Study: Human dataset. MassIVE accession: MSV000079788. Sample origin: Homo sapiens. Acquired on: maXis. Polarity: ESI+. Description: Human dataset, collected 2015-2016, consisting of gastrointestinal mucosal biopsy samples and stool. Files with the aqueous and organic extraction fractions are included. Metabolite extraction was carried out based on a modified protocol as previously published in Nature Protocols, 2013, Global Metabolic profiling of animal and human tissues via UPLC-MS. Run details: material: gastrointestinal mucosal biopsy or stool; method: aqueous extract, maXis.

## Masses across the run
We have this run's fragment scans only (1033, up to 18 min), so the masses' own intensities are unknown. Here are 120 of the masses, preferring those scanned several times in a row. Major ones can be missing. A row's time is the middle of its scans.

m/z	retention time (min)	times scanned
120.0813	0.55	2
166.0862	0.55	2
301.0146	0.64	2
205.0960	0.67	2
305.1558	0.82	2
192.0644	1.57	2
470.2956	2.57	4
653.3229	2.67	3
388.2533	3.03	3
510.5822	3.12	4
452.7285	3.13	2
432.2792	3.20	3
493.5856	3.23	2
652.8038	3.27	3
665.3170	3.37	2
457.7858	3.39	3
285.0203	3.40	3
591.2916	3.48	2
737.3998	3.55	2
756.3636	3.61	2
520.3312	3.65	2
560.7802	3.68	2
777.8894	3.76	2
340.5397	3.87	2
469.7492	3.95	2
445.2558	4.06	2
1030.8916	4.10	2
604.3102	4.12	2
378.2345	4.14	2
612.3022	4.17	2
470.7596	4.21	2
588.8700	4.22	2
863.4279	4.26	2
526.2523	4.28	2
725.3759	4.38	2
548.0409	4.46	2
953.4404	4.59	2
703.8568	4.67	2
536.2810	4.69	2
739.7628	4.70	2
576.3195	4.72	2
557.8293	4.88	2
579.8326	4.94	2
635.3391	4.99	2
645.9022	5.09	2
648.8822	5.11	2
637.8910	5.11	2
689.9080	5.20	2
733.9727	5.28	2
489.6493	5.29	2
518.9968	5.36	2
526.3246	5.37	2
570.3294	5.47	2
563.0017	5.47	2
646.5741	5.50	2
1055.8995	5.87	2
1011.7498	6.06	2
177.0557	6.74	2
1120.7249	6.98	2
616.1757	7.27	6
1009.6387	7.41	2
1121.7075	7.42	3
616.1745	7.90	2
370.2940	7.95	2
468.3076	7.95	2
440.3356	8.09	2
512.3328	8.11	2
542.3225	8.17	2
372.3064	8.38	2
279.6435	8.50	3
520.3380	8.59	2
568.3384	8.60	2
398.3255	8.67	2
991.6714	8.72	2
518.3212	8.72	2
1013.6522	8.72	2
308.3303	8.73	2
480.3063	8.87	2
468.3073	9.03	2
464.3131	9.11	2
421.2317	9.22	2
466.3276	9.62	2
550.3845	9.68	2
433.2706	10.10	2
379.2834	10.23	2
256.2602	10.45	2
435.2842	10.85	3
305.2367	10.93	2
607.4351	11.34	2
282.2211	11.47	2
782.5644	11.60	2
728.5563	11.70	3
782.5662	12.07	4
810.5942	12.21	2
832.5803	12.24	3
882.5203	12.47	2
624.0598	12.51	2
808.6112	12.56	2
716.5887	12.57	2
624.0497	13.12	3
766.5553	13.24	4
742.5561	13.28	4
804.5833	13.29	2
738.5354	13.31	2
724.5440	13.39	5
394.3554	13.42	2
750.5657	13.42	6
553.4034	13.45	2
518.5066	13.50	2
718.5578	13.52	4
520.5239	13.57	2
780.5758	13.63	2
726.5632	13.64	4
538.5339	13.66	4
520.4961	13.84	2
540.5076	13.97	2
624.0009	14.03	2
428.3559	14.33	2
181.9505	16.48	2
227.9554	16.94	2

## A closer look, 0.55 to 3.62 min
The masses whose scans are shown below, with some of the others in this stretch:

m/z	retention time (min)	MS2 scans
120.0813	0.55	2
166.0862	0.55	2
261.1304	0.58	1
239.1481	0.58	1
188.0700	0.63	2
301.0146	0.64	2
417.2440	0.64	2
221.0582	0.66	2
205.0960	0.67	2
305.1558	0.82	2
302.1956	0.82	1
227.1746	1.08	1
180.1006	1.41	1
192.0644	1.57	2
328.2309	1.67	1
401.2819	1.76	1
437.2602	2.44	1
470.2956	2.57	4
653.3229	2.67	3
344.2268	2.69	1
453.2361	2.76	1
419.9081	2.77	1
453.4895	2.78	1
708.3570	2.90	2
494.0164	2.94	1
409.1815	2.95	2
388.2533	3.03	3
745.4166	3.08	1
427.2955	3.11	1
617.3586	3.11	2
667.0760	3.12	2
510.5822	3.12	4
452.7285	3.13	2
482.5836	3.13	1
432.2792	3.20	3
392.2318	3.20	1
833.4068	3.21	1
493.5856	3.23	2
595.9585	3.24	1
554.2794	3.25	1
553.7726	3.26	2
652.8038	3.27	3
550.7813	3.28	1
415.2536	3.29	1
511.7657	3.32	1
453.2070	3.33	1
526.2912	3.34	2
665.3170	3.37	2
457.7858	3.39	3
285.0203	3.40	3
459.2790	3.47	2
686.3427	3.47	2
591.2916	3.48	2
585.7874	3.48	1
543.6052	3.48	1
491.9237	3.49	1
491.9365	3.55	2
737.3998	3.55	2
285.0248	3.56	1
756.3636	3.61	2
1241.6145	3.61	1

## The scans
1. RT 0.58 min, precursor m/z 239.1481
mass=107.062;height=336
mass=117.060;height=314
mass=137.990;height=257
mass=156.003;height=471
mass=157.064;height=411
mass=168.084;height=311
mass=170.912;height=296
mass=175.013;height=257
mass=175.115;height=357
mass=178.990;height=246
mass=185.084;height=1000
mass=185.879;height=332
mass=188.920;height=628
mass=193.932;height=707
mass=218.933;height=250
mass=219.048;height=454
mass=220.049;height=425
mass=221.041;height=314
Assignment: Unassigned.

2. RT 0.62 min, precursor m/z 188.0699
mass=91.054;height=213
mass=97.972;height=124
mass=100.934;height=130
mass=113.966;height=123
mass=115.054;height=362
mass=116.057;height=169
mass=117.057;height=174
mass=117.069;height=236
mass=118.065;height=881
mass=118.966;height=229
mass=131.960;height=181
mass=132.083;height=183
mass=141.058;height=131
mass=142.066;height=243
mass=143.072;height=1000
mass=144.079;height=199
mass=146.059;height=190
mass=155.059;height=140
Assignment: Composition C11H10NO2+; not identified further.

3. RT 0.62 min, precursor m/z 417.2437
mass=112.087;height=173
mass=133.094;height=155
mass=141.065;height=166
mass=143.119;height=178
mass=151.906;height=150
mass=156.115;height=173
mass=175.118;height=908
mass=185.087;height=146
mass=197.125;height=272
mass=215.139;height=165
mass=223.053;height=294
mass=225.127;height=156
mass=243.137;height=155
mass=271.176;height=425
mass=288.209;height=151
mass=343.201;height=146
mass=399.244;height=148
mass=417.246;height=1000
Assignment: Likely formula C17H32N6O6 ([M+H]+, ion C17H33N6O6+). Likely class: Polypeptides. A better scan would help confirm this.
Annotated peaks: m/z 112.087 C5H10N3+ | m/z 141.065 C6H9N2O2+ | m/z 175.118 C6H15N4O2+ | m/z 197.125 C5H17N4O4+ | m/z 215.139 C10H19N2O3+ | m/z 271.176 C12H23N4O3+ | m/z 417.246 C17H33N6O6+ precursor

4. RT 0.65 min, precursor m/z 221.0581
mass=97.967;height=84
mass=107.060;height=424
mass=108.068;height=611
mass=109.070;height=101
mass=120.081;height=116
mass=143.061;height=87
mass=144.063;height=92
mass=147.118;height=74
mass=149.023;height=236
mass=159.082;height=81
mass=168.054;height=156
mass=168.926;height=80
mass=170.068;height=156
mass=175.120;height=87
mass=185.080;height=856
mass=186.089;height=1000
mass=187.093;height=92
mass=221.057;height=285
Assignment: Likely formula C10H9ClN4 ([M+H]+, ion C10H10ClN4+). A better scan would help confirm this.
Annotated peaks: m/z 107.060 C6H7N2+ | m/z 143.061 C9H7N2+ (CH3ClN2 lost) | m/z 185.080 C10H9N4+ (HCl lost) | m/z 221.057 C10H10ClN4+ precursor

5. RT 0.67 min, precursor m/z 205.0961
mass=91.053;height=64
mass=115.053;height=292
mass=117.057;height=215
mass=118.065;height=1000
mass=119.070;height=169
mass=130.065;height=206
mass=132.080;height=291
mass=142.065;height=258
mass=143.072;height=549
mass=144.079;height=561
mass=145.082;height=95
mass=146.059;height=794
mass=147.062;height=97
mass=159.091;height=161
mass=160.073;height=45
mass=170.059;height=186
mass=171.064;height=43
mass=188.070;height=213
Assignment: Putatively Tryptophan (C11H12N2O2, [M+H]+): NC(Cc1c[nH]c2ccccc12)C(=O)O. Class: Organoheterocyclic compounds / Indoles and derivatives.
Annotated peaks: m/z 91.053 C7H7+ | m/z 115.053 C9H7+ (C2H6N2O2 lost) | m/z 118.065 C8H8N+ (C3H5NO2 lost) | m/z 130.065 C9H8N+ indolylmethyl (quinolinium) | m/z 132.080 C9H10N+ (C2H3NO2 lost) | m/z 142.065 C10H8N+ (CH5NO2 lost) | m/z 144.079 C10H10N+ (CH3NO2 lost) | m/z 146.059 C9H8NO+ (C2H5NO lost) | m/z 159.091 C10H11N2+ tryptophan immonium | m/z 170.059 C11H8NO+ (H2O + NH3 lost) | m/z 188.070 C11H10NO2+ (NH3 lost)

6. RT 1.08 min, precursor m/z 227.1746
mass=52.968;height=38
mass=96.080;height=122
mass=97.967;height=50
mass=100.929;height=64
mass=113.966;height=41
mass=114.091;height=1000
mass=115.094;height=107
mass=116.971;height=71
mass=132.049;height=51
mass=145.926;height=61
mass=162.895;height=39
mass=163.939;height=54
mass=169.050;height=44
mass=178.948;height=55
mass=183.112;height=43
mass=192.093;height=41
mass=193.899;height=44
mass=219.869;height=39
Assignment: Ion formula probably C12H23N2O2+.
Annotated peaks: m/z 96.080 C6H10N+ | m/z 114.091 C6H12NO+ | m/z 183.112 C9H15N2O2+ (C3H8 lost)

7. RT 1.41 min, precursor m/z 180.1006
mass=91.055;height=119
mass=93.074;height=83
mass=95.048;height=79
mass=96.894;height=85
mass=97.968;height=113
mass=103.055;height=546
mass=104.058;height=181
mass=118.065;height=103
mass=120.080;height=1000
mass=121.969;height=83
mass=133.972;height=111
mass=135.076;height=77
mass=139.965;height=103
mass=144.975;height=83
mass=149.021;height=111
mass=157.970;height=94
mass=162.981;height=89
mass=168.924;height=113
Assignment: Likely formula C10H13NO2 ([M+H]+, ion C10H14NO2+).
Annotated peaks: m/z 91.055 C7H7+ (C3H7NO2 lost) | m/z 95.048 C6H7O+ (C4H7NO lost) | m/z 103.055 C8H7+ (C2H7NO2 lost) | m/z 118.065 C8H8N+ (C2H6O2 lost)

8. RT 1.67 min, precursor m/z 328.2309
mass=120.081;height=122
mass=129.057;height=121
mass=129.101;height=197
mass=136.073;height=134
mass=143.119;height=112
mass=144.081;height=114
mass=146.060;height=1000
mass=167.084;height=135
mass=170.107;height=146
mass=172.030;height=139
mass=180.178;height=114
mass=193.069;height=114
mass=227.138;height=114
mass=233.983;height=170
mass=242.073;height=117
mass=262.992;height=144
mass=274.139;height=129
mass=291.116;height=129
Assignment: Not annotated.

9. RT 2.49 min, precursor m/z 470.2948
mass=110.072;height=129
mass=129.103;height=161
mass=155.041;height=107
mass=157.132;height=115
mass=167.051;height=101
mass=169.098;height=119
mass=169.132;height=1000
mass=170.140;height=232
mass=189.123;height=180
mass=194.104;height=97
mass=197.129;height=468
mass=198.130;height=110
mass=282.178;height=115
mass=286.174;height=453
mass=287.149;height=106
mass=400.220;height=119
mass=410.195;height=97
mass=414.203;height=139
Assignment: Ion formula probably C22H40N5O6+.
Annotated peaks: m/z 110.072 C5H8N3+ | m/z 157.132 C8H17N2O+ | m/z 169.098 C8H13N2O2+ | m/z 169.132 C9H17N2O+ | m/z 170.140 C7H16N5+ | m/z 189.123 C8H17N2O3+ | m/z 194.104 C8H12N5O+ | m/z 197.129 C10H17N2O2+ | m/z 286.174 C13H24N3O4+ | m/z 287.149 C14H23O6+ | m/z 400.220 C17H30N5O6+ (C5H10 lost)

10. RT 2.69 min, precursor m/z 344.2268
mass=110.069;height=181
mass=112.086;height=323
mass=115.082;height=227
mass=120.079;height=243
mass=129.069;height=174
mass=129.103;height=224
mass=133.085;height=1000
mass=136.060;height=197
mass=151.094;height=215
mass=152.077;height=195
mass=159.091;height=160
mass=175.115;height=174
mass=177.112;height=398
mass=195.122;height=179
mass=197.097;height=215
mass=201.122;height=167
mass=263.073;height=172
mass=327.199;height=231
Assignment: Composition C14H34NO8+; not identified further. A better scan would help confirm this.

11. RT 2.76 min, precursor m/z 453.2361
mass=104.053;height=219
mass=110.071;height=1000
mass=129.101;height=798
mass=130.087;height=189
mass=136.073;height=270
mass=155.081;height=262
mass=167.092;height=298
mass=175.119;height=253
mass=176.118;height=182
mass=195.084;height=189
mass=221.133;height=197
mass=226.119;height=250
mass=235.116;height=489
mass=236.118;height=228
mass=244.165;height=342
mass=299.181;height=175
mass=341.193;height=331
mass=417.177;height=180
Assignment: Small ions: 130.087 C6H12NO2+.

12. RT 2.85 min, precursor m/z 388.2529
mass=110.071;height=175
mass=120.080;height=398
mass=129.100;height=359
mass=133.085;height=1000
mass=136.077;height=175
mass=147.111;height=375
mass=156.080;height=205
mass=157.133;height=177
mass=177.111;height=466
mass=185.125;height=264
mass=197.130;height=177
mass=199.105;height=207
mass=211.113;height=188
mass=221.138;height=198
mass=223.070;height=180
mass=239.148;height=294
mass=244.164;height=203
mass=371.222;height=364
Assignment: Ion formula probably C16H38NO9+. A better scan would help confirm this.

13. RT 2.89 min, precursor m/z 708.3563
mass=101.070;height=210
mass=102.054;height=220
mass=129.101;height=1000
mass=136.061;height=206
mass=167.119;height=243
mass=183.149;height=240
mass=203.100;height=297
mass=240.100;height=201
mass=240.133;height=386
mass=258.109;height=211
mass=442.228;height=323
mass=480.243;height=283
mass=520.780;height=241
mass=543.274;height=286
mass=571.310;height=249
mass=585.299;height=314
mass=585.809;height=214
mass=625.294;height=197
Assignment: Small ions: 102.054 C4H8NO2+, 101.070 C4H9N2O+.

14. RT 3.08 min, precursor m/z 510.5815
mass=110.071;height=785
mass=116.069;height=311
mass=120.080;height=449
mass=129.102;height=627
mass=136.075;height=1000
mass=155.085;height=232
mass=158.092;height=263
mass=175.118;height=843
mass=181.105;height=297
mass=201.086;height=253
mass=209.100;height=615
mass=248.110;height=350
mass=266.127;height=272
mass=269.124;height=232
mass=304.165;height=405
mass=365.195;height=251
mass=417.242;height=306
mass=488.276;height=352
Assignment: Small ions: 155.085 C12H11+, 116.069 C5H10NO2+.

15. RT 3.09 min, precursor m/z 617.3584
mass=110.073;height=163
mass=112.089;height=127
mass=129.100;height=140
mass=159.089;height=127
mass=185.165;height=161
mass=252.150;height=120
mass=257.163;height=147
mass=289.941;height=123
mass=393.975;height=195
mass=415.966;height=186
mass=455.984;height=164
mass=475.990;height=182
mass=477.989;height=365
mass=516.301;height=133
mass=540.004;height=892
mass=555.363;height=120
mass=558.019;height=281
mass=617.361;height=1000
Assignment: Ion formula probably C26H49N8O9+. A better scan would help confirm this.

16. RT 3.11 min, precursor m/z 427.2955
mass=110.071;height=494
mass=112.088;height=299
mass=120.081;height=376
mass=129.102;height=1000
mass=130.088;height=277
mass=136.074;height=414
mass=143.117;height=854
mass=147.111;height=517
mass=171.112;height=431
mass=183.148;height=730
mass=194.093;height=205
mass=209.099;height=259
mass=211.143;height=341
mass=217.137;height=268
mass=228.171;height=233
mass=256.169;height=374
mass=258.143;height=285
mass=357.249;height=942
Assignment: Not annotated.

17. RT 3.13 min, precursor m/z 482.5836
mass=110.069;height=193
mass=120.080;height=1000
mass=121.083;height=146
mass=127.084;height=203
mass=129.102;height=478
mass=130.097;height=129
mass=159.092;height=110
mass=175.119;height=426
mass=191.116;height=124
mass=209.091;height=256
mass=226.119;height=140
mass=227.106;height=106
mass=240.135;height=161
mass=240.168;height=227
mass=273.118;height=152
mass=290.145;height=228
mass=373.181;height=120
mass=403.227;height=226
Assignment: Unassigned.

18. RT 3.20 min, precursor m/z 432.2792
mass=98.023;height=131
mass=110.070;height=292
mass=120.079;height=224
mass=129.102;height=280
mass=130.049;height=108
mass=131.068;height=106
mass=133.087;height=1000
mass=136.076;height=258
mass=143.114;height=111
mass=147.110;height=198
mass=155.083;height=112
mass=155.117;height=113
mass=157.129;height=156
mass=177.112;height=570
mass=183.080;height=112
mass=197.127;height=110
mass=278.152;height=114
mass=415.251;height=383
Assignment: Composition C18H42NO10+; not identified further. A better scan would help confirm this.
Annotated peaks: m/z 98.023 C4H4NO2+ | m/z 130.049 C5H8NO3+ | m/z 133.087 C6H13O3+ | m/z 136.076 C8H10NO+ | m/z 177.112 C8H17O4+ | m/z 183.080 C13H11O+ | m/z 415.251 C18H39O10+ (NH3 lost)

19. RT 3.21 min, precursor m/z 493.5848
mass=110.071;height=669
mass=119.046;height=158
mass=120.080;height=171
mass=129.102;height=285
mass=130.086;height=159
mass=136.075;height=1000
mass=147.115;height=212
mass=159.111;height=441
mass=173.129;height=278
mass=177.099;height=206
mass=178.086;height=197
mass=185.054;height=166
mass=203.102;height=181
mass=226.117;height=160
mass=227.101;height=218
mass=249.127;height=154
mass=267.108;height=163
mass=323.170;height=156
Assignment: No confident match or formula.

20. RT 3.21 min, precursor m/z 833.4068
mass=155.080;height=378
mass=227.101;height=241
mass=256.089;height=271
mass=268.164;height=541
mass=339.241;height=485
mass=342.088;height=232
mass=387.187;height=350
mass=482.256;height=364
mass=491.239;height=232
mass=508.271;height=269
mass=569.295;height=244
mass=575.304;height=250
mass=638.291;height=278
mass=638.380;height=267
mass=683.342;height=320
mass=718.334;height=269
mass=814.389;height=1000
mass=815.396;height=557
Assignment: Precursor loses H2O to 815.396.

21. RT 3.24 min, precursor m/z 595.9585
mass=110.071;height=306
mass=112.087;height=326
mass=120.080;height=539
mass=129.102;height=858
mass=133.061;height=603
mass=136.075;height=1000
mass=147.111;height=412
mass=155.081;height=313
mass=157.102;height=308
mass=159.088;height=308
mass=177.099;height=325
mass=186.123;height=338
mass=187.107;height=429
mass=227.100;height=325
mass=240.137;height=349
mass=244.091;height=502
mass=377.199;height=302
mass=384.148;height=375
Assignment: Small ions: 157.102 C12H13+.

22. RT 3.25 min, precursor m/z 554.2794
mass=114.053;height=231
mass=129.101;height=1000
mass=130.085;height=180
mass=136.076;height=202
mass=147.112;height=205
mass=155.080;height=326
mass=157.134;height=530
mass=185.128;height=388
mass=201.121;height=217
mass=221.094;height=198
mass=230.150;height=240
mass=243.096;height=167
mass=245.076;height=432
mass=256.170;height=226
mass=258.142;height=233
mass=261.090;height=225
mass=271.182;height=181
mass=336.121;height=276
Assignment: Small ions: 157.134 C8H17N2O+, 147.112 C6H15N2O2+.

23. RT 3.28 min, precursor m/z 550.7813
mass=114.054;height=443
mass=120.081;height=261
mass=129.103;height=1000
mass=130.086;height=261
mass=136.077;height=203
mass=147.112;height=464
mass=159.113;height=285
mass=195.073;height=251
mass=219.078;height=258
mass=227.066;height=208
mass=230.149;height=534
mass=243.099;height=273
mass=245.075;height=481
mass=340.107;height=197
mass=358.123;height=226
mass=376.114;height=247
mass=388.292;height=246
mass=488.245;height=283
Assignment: Unassigned.

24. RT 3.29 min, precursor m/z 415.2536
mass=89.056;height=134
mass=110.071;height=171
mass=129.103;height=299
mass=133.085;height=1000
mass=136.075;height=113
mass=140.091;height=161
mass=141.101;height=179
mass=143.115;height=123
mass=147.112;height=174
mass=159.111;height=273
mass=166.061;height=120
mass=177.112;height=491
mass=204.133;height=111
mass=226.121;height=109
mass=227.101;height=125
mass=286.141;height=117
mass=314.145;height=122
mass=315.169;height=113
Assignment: Small ions: 147.112 C6H15N2O2+.

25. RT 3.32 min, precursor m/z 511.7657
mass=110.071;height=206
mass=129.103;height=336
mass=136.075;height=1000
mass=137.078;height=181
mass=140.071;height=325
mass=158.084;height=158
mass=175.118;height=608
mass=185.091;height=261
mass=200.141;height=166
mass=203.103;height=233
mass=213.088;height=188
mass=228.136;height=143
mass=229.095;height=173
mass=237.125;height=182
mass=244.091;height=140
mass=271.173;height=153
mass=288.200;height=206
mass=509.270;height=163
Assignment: No confident match or formula.

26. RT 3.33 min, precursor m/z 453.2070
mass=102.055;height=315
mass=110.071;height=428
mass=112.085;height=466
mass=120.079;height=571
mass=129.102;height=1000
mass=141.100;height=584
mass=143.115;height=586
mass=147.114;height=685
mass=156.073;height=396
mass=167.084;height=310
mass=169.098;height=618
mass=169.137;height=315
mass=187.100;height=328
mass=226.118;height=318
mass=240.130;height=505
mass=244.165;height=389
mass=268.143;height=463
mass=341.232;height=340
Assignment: Small ions: 102.055 C4H8NO2+.

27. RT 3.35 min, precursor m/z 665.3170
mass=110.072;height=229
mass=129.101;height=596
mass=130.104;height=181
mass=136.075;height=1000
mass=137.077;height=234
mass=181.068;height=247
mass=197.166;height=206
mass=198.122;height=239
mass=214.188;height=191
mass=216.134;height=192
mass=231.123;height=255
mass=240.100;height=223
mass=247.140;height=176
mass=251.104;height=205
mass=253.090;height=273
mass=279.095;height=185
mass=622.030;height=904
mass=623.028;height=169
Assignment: Unassigned.

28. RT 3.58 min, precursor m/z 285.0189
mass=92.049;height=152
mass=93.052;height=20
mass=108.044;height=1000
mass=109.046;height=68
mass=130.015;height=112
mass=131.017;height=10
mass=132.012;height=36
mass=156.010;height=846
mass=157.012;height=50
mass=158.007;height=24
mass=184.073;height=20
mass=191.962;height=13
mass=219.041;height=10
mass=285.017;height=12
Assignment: Likely Sulfachloropyridazine, Nc1ccc(S(=O)(=O)Nc2ccc(Cl)nn2)cc1 (C10H9ClN4O2S, [M+H]+). Likely class: Benzene and substituted derivatives.
Annotated peaks: m/z 92.049 C6H6N+ | m/z 108.044 C6H6NO+ | m/z 130.015 C4H5ClN3+ | m/z 156.010 C6H6NO2S+ | m/z 285.017 C10H10ClN4O2S+ precursor
Ranked candidates for C10H9ClN4O2S [M+H]+: Sulfachloropyridazine, Nc1ccc(S(=O)(=O)Nc2ccc(Cl)nn2)cc1 0.78 | Sulfaclozine, Nc1ccc(S(=O)(=O)Nc2cncc(Cl)n2)cc1 0.04 | not listed 0.18

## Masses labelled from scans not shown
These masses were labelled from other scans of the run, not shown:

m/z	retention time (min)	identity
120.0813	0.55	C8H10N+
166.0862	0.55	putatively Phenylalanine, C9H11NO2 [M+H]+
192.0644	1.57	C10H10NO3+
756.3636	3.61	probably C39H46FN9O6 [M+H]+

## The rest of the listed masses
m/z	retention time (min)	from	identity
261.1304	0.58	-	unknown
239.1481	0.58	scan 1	unknown
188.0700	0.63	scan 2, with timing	probably [M+H-NH3]+ of the molecule that gives 205.0960 (putatively Tryptophan)
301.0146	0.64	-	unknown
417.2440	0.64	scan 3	probably C17H32N6O6 [M+H]+
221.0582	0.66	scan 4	probably C10H9ClN4 [M+H]+
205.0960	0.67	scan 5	putatively Tryptophan, C11H12N2O2 [M+H]+
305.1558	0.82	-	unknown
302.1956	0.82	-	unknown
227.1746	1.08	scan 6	tentatively C12H23N2O2+
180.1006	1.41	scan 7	probably C10H13NO2 [M+H]+
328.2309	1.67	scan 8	unknown
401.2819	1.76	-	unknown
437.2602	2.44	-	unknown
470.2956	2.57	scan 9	tentatively C22H40N5O6+
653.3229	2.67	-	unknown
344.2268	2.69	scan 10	probably C14H34NO8+
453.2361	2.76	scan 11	unknown
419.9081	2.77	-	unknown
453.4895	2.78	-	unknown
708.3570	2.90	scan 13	unknown
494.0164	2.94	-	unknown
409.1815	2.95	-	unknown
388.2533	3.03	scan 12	tentatively C16H38NO9+
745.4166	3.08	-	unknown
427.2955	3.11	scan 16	unknown
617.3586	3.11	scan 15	tentatively C26H49N8O9+
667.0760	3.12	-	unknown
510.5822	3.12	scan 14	unknown
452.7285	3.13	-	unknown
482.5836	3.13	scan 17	unknown
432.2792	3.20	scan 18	probably C18H42NO10+
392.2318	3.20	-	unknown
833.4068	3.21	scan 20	unknown
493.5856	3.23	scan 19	unknown
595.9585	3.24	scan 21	unknown
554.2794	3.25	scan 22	unknown
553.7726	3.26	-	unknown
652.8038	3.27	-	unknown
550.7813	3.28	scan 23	unknown
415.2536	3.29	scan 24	unknown
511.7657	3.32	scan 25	unknown
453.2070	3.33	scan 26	unknown
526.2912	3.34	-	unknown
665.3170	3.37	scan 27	unknown
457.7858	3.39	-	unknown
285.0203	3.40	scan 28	likely Sulfachloropyridazine, C10H9ClN4O2S [M+H]+, often an added standard
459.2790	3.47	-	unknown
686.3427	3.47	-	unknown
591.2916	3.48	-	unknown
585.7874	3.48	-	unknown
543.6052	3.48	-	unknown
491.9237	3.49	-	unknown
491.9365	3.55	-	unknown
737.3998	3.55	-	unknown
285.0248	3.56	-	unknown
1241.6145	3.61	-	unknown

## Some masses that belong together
- At 0.67 min, 2 masses probably come from one molecule, putatively Tryptophan (C11H12N2O2): 205.0960 [M+H]+ and 188.0700 [M+H-NH3]+.